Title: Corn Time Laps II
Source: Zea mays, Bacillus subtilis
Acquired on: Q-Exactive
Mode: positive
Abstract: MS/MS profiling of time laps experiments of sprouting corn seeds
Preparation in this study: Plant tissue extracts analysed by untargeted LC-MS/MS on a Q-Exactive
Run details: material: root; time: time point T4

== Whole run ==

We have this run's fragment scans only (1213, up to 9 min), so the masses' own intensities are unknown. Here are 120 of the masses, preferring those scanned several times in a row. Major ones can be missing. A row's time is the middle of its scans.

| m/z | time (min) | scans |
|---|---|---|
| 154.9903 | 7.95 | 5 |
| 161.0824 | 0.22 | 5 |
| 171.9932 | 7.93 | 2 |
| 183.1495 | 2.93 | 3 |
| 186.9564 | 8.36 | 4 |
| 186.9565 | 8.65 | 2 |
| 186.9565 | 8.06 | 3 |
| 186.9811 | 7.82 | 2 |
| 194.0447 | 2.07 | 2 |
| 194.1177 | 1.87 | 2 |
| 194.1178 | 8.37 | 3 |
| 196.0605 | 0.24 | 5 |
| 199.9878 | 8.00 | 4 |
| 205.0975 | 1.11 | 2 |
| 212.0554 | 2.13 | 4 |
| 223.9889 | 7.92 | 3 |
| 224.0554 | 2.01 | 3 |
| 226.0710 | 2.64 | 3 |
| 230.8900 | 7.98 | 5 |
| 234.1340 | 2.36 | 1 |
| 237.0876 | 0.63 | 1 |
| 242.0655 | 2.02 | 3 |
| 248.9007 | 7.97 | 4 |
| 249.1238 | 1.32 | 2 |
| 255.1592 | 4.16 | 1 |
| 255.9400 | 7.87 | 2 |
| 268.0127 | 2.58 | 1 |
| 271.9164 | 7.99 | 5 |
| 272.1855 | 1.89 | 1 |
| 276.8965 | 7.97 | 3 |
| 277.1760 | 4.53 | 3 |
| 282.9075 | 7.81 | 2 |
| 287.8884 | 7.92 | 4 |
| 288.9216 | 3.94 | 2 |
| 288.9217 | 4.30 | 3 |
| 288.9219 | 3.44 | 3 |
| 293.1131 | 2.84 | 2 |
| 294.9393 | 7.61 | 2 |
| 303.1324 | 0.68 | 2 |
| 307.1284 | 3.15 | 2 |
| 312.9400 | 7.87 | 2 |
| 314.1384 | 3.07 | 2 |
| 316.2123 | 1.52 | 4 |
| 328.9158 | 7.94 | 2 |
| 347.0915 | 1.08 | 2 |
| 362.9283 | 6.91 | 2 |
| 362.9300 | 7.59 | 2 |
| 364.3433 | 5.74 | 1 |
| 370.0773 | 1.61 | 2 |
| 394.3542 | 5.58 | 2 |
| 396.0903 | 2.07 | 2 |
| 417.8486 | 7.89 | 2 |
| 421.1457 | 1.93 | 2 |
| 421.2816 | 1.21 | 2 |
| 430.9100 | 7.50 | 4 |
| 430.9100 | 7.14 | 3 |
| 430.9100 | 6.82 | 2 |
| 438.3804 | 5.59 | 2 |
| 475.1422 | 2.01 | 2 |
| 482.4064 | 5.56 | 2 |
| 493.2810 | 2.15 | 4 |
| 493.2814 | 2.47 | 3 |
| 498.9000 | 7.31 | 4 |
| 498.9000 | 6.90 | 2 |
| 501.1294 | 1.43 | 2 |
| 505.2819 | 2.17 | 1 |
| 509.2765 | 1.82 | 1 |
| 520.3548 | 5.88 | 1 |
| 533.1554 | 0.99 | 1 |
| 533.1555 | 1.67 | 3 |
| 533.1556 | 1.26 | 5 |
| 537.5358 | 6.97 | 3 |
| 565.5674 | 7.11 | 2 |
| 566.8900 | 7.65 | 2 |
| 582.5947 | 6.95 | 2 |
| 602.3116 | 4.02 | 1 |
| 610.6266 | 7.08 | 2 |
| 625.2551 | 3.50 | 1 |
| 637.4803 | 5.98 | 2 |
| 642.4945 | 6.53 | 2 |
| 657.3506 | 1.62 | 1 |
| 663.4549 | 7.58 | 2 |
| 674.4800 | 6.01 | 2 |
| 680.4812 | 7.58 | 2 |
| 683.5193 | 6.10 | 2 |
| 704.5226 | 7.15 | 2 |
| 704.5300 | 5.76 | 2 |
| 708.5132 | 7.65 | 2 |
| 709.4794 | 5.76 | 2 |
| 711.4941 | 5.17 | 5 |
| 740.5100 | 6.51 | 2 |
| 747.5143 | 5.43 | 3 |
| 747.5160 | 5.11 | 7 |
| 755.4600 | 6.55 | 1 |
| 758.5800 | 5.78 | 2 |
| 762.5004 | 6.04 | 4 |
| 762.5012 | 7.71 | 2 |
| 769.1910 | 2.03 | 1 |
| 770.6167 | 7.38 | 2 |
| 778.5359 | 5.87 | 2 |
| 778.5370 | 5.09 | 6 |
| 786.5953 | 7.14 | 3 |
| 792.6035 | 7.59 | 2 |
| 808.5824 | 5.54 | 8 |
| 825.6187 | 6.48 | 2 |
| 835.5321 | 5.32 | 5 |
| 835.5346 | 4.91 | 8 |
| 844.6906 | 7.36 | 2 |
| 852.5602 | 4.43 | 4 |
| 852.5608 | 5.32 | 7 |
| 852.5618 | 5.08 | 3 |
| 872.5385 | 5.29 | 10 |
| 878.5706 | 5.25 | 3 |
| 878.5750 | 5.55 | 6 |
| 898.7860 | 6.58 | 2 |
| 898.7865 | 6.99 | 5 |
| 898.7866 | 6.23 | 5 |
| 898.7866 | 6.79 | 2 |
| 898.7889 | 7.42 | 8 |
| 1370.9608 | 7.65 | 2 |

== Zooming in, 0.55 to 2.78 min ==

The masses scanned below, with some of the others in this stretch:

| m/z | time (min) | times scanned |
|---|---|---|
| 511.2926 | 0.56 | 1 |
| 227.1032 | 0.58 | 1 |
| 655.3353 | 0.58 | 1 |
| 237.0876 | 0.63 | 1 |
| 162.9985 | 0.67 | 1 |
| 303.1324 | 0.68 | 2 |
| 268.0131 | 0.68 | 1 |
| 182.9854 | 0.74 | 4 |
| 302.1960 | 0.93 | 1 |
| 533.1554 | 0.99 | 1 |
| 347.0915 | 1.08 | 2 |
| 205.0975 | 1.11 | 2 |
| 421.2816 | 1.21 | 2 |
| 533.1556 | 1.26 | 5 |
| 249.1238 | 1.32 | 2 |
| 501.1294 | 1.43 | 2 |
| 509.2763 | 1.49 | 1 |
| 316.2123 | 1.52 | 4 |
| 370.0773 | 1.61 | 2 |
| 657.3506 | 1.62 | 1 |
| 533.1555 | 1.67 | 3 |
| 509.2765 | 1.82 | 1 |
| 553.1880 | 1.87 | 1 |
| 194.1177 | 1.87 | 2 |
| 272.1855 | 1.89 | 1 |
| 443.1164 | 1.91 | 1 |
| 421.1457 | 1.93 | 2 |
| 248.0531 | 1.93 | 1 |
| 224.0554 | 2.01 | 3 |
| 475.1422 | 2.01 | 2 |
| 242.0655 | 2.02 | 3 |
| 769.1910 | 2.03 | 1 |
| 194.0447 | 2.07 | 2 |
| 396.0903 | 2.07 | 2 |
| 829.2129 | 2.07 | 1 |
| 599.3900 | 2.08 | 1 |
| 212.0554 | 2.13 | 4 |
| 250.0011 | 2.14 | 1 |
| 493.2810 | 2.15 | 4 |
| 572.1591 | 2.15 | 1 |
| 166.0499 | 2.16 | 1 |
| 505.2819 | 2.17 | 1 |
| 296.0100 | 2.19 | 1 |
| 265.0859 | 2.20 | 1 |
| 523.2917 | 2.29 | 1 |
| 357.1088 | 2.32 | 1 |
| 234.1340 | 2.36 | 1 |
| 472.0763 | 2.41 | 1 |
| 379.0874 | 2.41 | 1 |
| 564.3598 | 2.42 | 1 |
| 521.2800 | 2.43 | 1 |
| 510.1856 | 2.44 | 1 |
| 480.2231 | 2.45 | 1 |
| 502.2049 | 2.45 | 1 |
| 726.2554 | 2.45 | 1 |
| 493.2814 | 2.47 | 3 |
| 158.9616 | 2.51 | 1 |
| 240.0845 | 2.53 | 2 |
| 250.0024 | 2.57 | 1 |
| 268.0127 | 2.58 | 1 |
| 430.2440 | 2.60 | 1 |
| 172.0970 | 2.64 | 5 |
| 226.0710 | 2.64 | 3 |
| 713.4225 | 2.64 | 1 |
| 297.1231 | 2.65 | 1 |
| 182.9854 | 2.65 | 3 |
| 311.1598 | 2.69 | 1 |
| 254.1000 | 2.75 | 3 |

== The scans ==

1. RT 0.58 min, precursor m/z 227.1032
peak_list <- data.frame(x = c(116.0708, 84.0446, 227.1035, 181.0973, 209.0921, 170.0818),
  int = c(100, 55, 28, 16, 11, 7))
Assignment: Tentatively PyroGlu-Pro, O=C1CCC(C(=O)N2CCCC2C(=O)O)N1 or a related isomer (C10H14N2O4, [M+H]+). Confidence 0.53. Class: Carboxylic acids and derivatives.
Assigned peaks: m/z 227.1035 precursor; m/z 209.0921 C10H13N2O3+ loss of H2O; m/z 181.0973 C9H13N2O2+ loss of CH2O2; m/z 170.0818 C8H12NO3+ loss of C2H3NO; m/z 116.0708 C5H10NO2+ loss of C5H5NO2; m/z 84.0446 C4H6NO+ loss of C6H9NO3

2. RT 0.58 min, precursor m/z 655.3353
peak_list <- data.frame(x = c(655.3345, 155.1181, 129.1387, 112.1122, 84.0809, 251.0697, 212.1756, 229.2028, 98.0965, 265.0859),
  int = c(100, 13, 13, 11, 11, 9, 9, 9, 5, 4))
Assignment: Likely formula C34H46N4O9 ([M+H]+, ion C34H47N4O9+). A better scan would help confirm this. Confidence 0.85.
Assigned peaks: m/z 655.3345 precursor; m/z 265.0859 C17H13O3+; m/z 251.0697 C16H11O3+; m/z 229.2028 C11H25N4O+; m/z 212.1756 C11H22N3O+; m/z 155.1181 C8H15N2O+; m/z 129.1387 C7H17N2+; m/z 112.1122 C7H14N+; m/z 98.0965 C6H12N+; m/z 84.0809 C5H10N+

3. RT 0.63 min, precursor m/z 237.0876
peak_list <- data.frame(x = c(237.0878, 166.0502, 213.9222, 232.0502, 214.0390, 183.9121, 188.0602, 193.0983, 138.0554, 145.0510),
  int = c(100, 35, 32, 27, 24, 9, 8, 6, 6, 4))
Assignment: Ion formula C11H13N2O4+; adduct and structure open. A better scan would help confirm this.

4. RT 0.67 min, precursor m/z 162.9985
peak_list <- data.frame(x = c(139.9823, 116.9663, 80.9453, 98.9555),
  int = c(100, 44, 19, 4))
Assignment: Reads as inorganic or metal-containing ion. Confidence 0.80.

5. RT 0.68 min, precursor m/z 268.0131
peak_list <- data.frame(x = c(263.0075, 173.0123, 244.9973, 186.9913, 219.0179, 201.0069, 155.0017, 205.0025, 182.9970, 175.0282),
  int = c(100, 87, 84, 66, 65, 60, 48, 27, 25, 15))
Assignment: Reads as metal adduct ion. Confidence 0.83.

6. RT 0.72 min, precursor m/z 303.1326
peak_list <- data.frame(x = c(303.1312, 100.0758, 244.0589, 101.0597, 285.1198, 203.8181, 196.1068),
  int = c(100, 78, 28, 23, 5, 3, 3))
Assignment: Best ion formula, uncertain: C14H20N2NaO4+. A better scan would help confirm this. Confidence 0.68.
Assigned peaks: m/z 303.1312 precursor; m/z 285.1198 C14H18N2NaO3+ loss of H2O; m/z 244.0589 C11H11NNaO4+ loss of C3H9N; m/z 101.0597 C5H9O2+; m/z 100.0758 C5H10NO+

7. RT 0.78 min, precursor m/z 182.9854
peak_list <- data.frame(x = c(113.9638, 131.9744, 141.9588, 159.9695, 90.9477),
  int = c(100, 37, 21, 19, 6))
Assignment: Reads as inorganic or metal-containing ion. Confidence 0.80.

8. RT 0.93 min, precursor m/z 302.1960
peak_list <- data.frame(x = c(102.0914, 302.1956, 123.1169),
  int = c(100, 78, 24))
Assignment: Tentatively CC1(C)CC(OC(=O)CCC(=O)O)CC(C)(C)N1CCO (C15H27NO5, [M+H]+). Confidence 0.63.
Structure candidates for C15H27NO5 [M+H]+, most likely first: CC1(C)CC(OC(=O)CCC(=O)O)CC(C)(C)N1CCO, p=0.63; CC1(C)CC(O)CC(C)(C)N1CCOC(=O)CCC(=O)O, p=0.05; CCON1C(C)(C)CC(OC(=O)CCC(=O)O)CC1(C)C, p=0.04; CC(O)N1C(C)(C)CC(OC(=O)CCC(=O)O)CC1(C)C, p=0.03; something else, p=0.25
Assigned peaks: m/z 302.1956 precursor; m/z 123.1169 C9H15+ loss of C6H13NO5; m/z 102.0914 C5H12NO+

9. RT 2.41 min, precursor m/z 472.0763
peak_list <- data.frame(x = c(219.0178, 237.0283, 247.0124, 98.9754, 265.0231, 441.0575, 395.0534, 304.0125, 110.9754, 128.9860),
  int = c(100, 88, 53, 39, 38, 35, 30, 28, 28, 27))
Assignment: Reads as metal adduct ion. Confidence 0.78.

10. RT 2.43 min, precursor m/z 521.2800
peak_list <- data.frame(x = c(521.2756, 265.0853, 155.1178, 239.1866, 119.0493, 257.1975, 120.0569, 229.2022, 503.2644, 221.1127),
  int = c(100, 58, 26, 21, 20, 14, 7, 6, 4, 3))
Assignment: Candidate ion formulas, none certain: C26H41N4O5S+ 0.08.

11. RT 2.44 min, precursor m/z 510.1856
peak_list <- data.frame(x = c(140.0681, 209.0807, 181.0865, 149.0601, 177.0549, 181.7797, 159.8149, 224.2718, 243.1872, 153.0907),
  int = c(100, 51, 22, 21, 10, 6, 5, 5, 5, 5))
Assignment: Candidate ion formulas, none certain: C22H34NNaO9P+ 0.13.

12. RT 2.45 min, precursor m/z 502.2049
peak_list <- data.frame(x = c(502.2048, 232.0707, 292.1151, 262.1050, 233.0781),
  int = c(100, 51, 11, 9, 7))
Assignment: Likely formula C24H33NO9 ([M+Na]+, ion C24H33NNaO9+). Confidence 0.78.
Structure candidates for C24H33NO9 [M+Na]+, most likely first: COc1cc(C(NCCO)C(CO)Oc2c(OC)cc(C=CCO)cc2OC)cc(OC)c1O (in silico), p=0.20; something else, p=0.80
Assigned peaks: m/z 502.2048 precursor; m/z 292.1151 C13H19NNaO5+; m/z 262.1050 C12H17NNaO4+; m/z 233.0781 C11H14NaO4+; m/z 232.0707 C11H13NaO4+•

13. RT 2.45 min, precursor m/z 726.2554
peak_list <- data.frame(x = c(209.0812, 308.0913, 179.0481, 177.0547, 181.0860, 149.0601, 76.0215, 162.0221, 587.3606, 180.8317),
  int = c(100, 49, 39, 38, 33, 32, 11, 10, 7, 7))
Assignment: Best ion formula, uncertain: C32H44N3O14S+. Confidence 0.84.
Structure candidates for C32H43N3O14S [M+H]+, most likely first: COc1cc(C(SCC(NC(=O)CCC(N)C(=O)O)C(=O)NCC(=O)O)C(CO)Oc2c(OC)cc(C=CCO)cc2OC)cc(OC)c1O (in silico), p=0.12; something else, p=0.88
Assigned peaks: m/z 209.0812 C11H13O4+; m/z 181.0860 C10H13O3+; m/z 179.0481 C5H11N2O3S+; m/z 177.0547 C10H9O3+; m/z 162.0221 C5H8NO3S+; m/z 149.0601 C9H9O2+; m/z 76.0215 C2H6NS+

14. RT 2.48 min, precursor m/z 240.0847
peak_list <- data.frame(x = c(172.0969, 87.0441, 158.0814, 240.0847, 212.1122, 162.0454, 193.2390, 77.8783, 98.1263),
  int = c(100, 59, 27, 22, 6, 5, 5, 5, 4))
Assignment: By mass alone: 158.0814 C7H12NO3+, 87.0441 C4H7O2+. Candidate ion formulas, none certain: C9H15NNaO5+ 0.08.

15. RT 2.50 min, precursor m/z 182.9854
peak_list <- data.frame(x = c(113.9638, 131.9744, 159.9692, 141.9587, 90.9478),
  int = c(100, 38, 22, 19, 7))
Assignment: Reads as inorganic or metal-containing ion. Confidence 0.80.

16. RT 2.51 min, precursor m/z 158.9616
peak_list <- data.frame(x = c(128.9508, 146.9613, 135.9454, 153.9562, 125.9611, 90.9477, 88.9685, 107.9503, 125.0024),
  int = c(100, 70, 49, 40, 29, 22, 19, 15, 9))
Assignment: Reads as salt cluster ion. Confidence 0.80.

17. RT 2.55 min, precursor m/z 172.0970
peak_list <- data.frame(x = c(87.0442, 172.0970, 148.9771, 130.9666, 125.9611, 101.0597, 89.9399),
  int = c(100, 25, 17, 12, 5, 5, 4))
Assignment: Best ion formula, uncertain: C8H14NO3+. May be an in-source fragment. Confidence 0.80.
Assigned peaks: m/z 172.0970 precursor; m/z 101.0597 C5H9O2+ loss of C3H5NO; m/z 87.0442 C4H7O2+ loss of C4H7NO

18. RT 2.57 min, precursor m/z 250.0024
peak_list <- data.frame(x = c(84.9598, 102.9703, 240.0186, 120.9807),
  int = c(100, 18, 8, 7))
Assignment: Reads as inorganic or metal-containing ion. Confidence 0.80.

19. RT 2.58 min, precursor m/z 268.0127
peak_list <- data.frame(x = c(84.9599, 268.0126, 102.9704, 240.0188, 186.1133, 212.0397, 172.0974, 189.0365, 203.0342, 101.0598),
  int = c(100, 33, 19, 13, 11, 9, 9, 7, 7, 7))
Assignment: Mass differences fit CO to 240.0188. By mass alone: 101.0598 C5H9O2+.

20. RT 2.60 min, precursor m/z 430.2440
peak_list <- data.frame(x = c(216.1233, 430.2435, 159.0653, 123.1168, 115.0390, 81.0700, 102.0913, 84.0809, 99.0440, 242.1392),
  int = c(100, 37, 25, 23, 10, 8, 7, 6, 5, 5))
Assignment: Likely COC(=O)CCC(=O)OCCN1C(C)(C)CC(OC(=O)CCC(=O)OC)CC1(C)C (C21H35NO8, [M+H]+). Confidence 0.78. Class: Carboxylic acids and derivatives.
Structure candidates for C21H35NO8 [M+H]+, most likely first: COC(=O)CCC(=O)OCCN1C(C)(C)CC(OC(=O)CCC(=O)OC)CC1(C)C, p=0.78; something else, p=0.22
Assigned peaks: m/z 430.2435 precursor; m/z 242.1392 C12H20NO4+ loss of C9H16O4; m/z 216.1233 C10H18NO4+; m/z 159.0653 C7H11O4+ from *CCOC(=O)CCC(=O)OC; m/z 123.1168 C9H15+; m/z 115.0390 C5H7O3+ from *C(=O)CCC(=O)OC; m/z 102.0913 C5H12NO+; m/z 99.0440 C5H7O2+; m/z 84.0809 C5H10N+ tetrahydropyridinium (piperidine type); m/z 81.0700 C6H9+

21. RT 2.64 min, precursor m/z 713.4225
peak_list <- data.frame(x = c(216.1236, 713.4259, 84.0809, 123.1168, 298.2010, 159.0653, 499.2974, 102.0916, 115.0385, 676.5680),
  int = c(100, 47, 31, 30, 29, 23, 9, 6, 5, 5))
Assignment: Best ion formula, uncertain: C36H61N2O12+. Confidence 0.67.
Assigned peaks: m/z 713.4259 precursor; m/z 298.2010 C16H28NO4+; m/z 216.1236 C10H18NO4+; m/z 159.0653 C7H11O4+; m/z 123.1168 C9H15+; m/z 115.0385 C5H7O3+; m/z 102.0916 C5H12NO+; m/z 84.0809 C5H10N+

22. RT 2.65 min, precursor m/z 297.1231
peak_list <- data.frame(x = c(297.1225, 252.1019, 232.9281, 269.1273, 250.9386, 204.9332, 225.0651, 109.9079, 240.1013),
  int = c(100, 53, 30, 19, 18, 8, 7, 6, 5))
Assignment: Best ion formula, uncertain: C17H17N2O3+. Another ion of the same compound would help confirm this. Confidence 0.72.
Assigned peaks: m/z 297.1225 precursor; m/z 269.1273 C16H17N2O2+ loss of CO; m/z 252.1019 C16H14NO2+ loss of CH3NO; m/z 240.1013 C15H14NO2+ loss of C2H3NO; m/z 225.0651 C13H9N2O2+ loss of C4H8O

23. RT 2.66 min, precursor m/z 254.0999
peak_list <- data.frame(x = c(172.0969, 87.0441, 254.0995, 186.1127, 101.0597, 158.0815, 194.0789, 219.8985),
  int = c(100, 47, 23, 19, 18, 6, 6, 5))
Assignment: Tentatively 2-[acetyl(2-acetyloxyethyl)amino]ethyl acetate, CC(=O)OCCN(CCOC(C)=O)C(C)=O (C10H17NO5, [M+Na]+). Confidence 0.65. Class: Carboxylic acids and derivatives.
Structure candidates for C10H17NO5 [M+Na]+, most likely first: 2-[acetyl(2-acetyloxyethyl)amino]ethyl acetate, CC(=O)OCCN(CCOC(C)=O)C(C)=O, p=0.65; something else, p=0.35
Assigned peaks: m/z 254.0995 precursor; m/z 194.0789 C8H13NNaO3+ loss of C2H4O2; m/z 186.1127 C9H16NO3+ loss of CHNaO2; m/z 172.0969 C8H14NO3+ loss of C2H3NaO2; m/z 158.0815 C7H12NO3+ loss of C3H5NaO2; m/z 101.0597 C5H9O2+ loss of C5H8NNaO3; m/z 87.0441 C4H7O2+ loss of C6H10NNaO3

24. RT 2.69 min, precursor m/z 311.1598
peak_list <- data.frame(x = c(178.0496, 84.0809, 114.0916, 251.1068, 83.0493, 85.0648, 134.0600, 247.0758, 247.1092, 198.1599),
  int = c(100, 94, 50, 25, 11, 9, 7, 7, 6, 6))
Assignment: Candidate ion formulas, none certain: C15H23N2O5+ 0.53. The first would be C15H22N2O5 as [M+H]+. Under C15H23N2O5+: assigned product ions: 178.0496 C9H8NO3+, 134.0600 C8H8NO+, 114.0916 C6H12NO+, 85.0648 C5H9O+, 84.0809 C5H10N+, 83.0493 C5H7O+.

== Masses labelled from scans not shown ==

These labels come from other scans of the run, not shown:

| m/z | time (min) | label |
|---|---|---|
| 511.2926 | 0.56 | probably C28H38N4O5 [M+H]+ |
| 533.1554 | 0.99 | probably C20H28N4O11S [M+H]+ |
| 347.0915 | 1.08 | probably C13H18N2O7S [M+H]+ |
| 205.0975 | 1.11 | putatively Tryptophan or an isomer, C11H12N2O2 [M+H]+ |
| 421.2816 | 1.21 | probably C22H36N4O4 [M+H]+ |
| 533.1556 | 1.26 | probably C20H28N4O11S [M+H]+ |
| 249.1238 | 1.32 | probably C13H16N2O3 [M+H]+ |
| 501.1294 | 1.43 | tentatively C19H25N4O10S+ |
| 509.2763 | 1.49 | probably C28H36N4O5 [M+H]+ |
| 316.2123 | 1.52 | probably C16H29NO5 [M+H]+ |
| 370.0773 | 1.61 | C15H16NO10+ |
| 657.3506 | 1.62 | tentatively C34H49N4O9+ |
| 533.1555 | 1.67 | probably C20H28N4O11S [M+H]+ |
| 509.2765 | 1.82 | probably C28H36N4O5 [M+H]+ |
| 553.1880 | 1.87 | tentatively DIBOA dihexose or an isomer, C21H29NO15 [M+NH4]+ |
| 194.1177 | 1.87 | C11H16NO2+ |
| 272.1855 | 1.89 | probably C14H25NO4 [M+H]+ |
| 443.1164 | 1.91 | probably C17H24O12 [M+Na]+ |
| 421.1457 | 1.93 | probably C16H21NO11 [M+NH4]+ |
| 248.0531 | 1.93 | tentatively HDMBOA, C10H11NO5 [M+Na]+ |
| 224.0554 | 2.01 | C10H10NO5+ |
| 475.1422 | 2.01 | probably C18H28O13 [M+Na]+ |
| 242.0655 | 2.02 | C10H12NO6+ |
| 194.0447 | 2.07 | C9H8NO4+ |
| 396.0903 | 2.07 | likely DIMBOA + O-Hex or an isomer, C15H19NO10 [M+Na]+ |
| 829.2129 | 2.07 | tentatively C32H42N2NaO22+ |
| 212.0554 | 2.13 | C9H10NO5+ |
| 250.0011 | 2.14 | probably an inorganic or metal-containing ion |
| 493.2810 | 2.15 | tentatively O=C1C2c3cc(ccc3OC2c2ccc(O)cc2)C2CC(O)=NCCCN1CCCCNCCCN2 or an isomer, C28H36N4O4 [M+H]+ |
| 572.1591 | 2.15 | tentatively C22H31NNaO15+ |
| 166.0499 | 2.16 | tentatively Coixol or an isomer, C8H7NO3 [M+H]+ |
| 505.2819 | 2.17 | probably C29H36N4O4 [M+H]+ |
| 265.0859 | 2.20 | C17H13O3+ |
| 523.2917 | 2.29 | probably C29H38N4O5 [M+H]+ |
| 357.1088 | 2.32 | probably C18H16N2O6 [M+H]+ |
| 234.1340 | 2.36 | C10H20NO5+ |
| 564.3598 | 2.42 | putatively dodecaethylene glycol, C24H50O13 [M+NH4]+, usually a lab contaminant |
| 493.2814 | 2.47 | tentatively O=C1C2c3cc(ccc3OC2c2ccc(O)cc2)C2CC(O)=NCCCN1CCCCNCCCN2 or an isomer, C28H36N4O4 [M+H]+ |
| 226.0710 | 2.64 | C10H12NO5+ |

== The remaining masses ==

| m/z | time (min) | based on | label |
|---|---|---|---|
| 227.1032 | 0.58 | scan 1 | tentatively PyroGlu-Pro or an isomer, C10H14N2O4 [M+H]+ |
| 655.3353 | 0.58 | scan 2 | probably C34H46N4O9 [M+H]+ |
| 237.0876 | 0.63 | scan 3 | probably C11H13N2O4+ |
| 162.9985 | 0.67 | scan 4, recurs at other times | probably an inorganic or metal-containing ion (perhaps background, or a peak's tail) |
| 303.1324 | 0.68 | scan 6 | tentatively C14H20N2NaO4+ |
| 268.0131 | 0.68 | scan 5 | probably a metal adduct ion |
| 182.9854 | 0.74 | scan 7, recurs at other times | probably an inorganic or metal-containing ion (perhaps background, or a peak's tail) |
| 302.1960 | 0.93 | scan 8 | tentatively CC1(C)CC(OC(=O)CCC(=O)O)CC(C)(C)N1CCO, C15H27NO5 [M+H]+, usually a lab contaminant |
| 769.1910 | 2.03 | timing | probably [2M+Na]+ of the molecule that gives 396.0903 (likely DIMBOA + O-Hex or an isomer) |
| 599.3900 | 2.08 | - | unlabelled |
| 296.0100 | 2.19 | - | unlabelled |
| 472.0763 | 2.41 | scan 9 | probably a metal adduct ion |
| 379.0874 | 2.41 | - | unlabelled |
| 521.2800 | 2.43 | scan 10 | unlabelled |
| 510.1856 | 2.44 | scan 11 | unlabelled |
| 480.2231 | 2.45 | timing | probably [M+H]+ of the molecule that gives 502.2049 (C24H33NO9) |
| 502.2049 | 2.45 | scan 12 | probably C24H33NO9 [M+Na]+ |
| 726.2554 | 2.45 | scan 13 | tentatively C32H44N3O14S+ |
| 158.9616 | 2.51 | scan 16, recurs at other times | probably a salt cluster ion (perhaps background, or a peak's tail) |
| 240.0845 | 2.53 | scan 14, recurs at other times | unlabelled (perhaps background, or a peak's tail) |
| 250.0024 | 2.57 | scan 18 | probably an inorganic or metal-containing ion |
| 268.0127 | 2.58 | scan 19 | unlabelled |
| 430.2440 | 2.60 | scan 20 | likely COC(=O)CCC(=O)OCCN1C(C)(C)CC(OC(=O)CCC(=O)OC)CC1(C)C, C21H35NO8 [M+H]+, usually a lab contaminant |
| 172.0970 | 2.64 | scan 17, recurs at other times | tentatively C8H14NO3+ (perhaps background, or a peak's tail) |
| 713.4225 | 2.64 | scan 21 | tentatively C36H61N2O12+ |
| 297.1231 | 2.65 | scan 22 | tentatively C17H17N2O3+ |
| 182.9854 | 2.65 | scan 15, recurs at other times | probably an inorganic or metal-containing ion (perhaps background, or a peak's tail) |
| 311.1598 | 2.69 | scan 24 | unlabelled |
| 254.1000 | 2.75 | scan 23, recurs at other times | tentatively 2-[acetyl(2-acetyloxyethyl)amino]ethyl acetate, C10H17NO5 [M+Na]+, usually a lab contaminant (perhaps background, or a peak's tail) |

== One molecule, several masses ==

- At 2.07 min, 2 masses probably come from one molecule, likely DIMBOA + O-Hex or an isomer (C15H19NO10): 396.0903 [M+Na]+ and 769.1910 [2M+Na]+.
- At 2.45 min, 2 masses probably come from one molecule, C24H33NO9: 502.2049 [M+Na]+ and 480.2231 [M+H]+.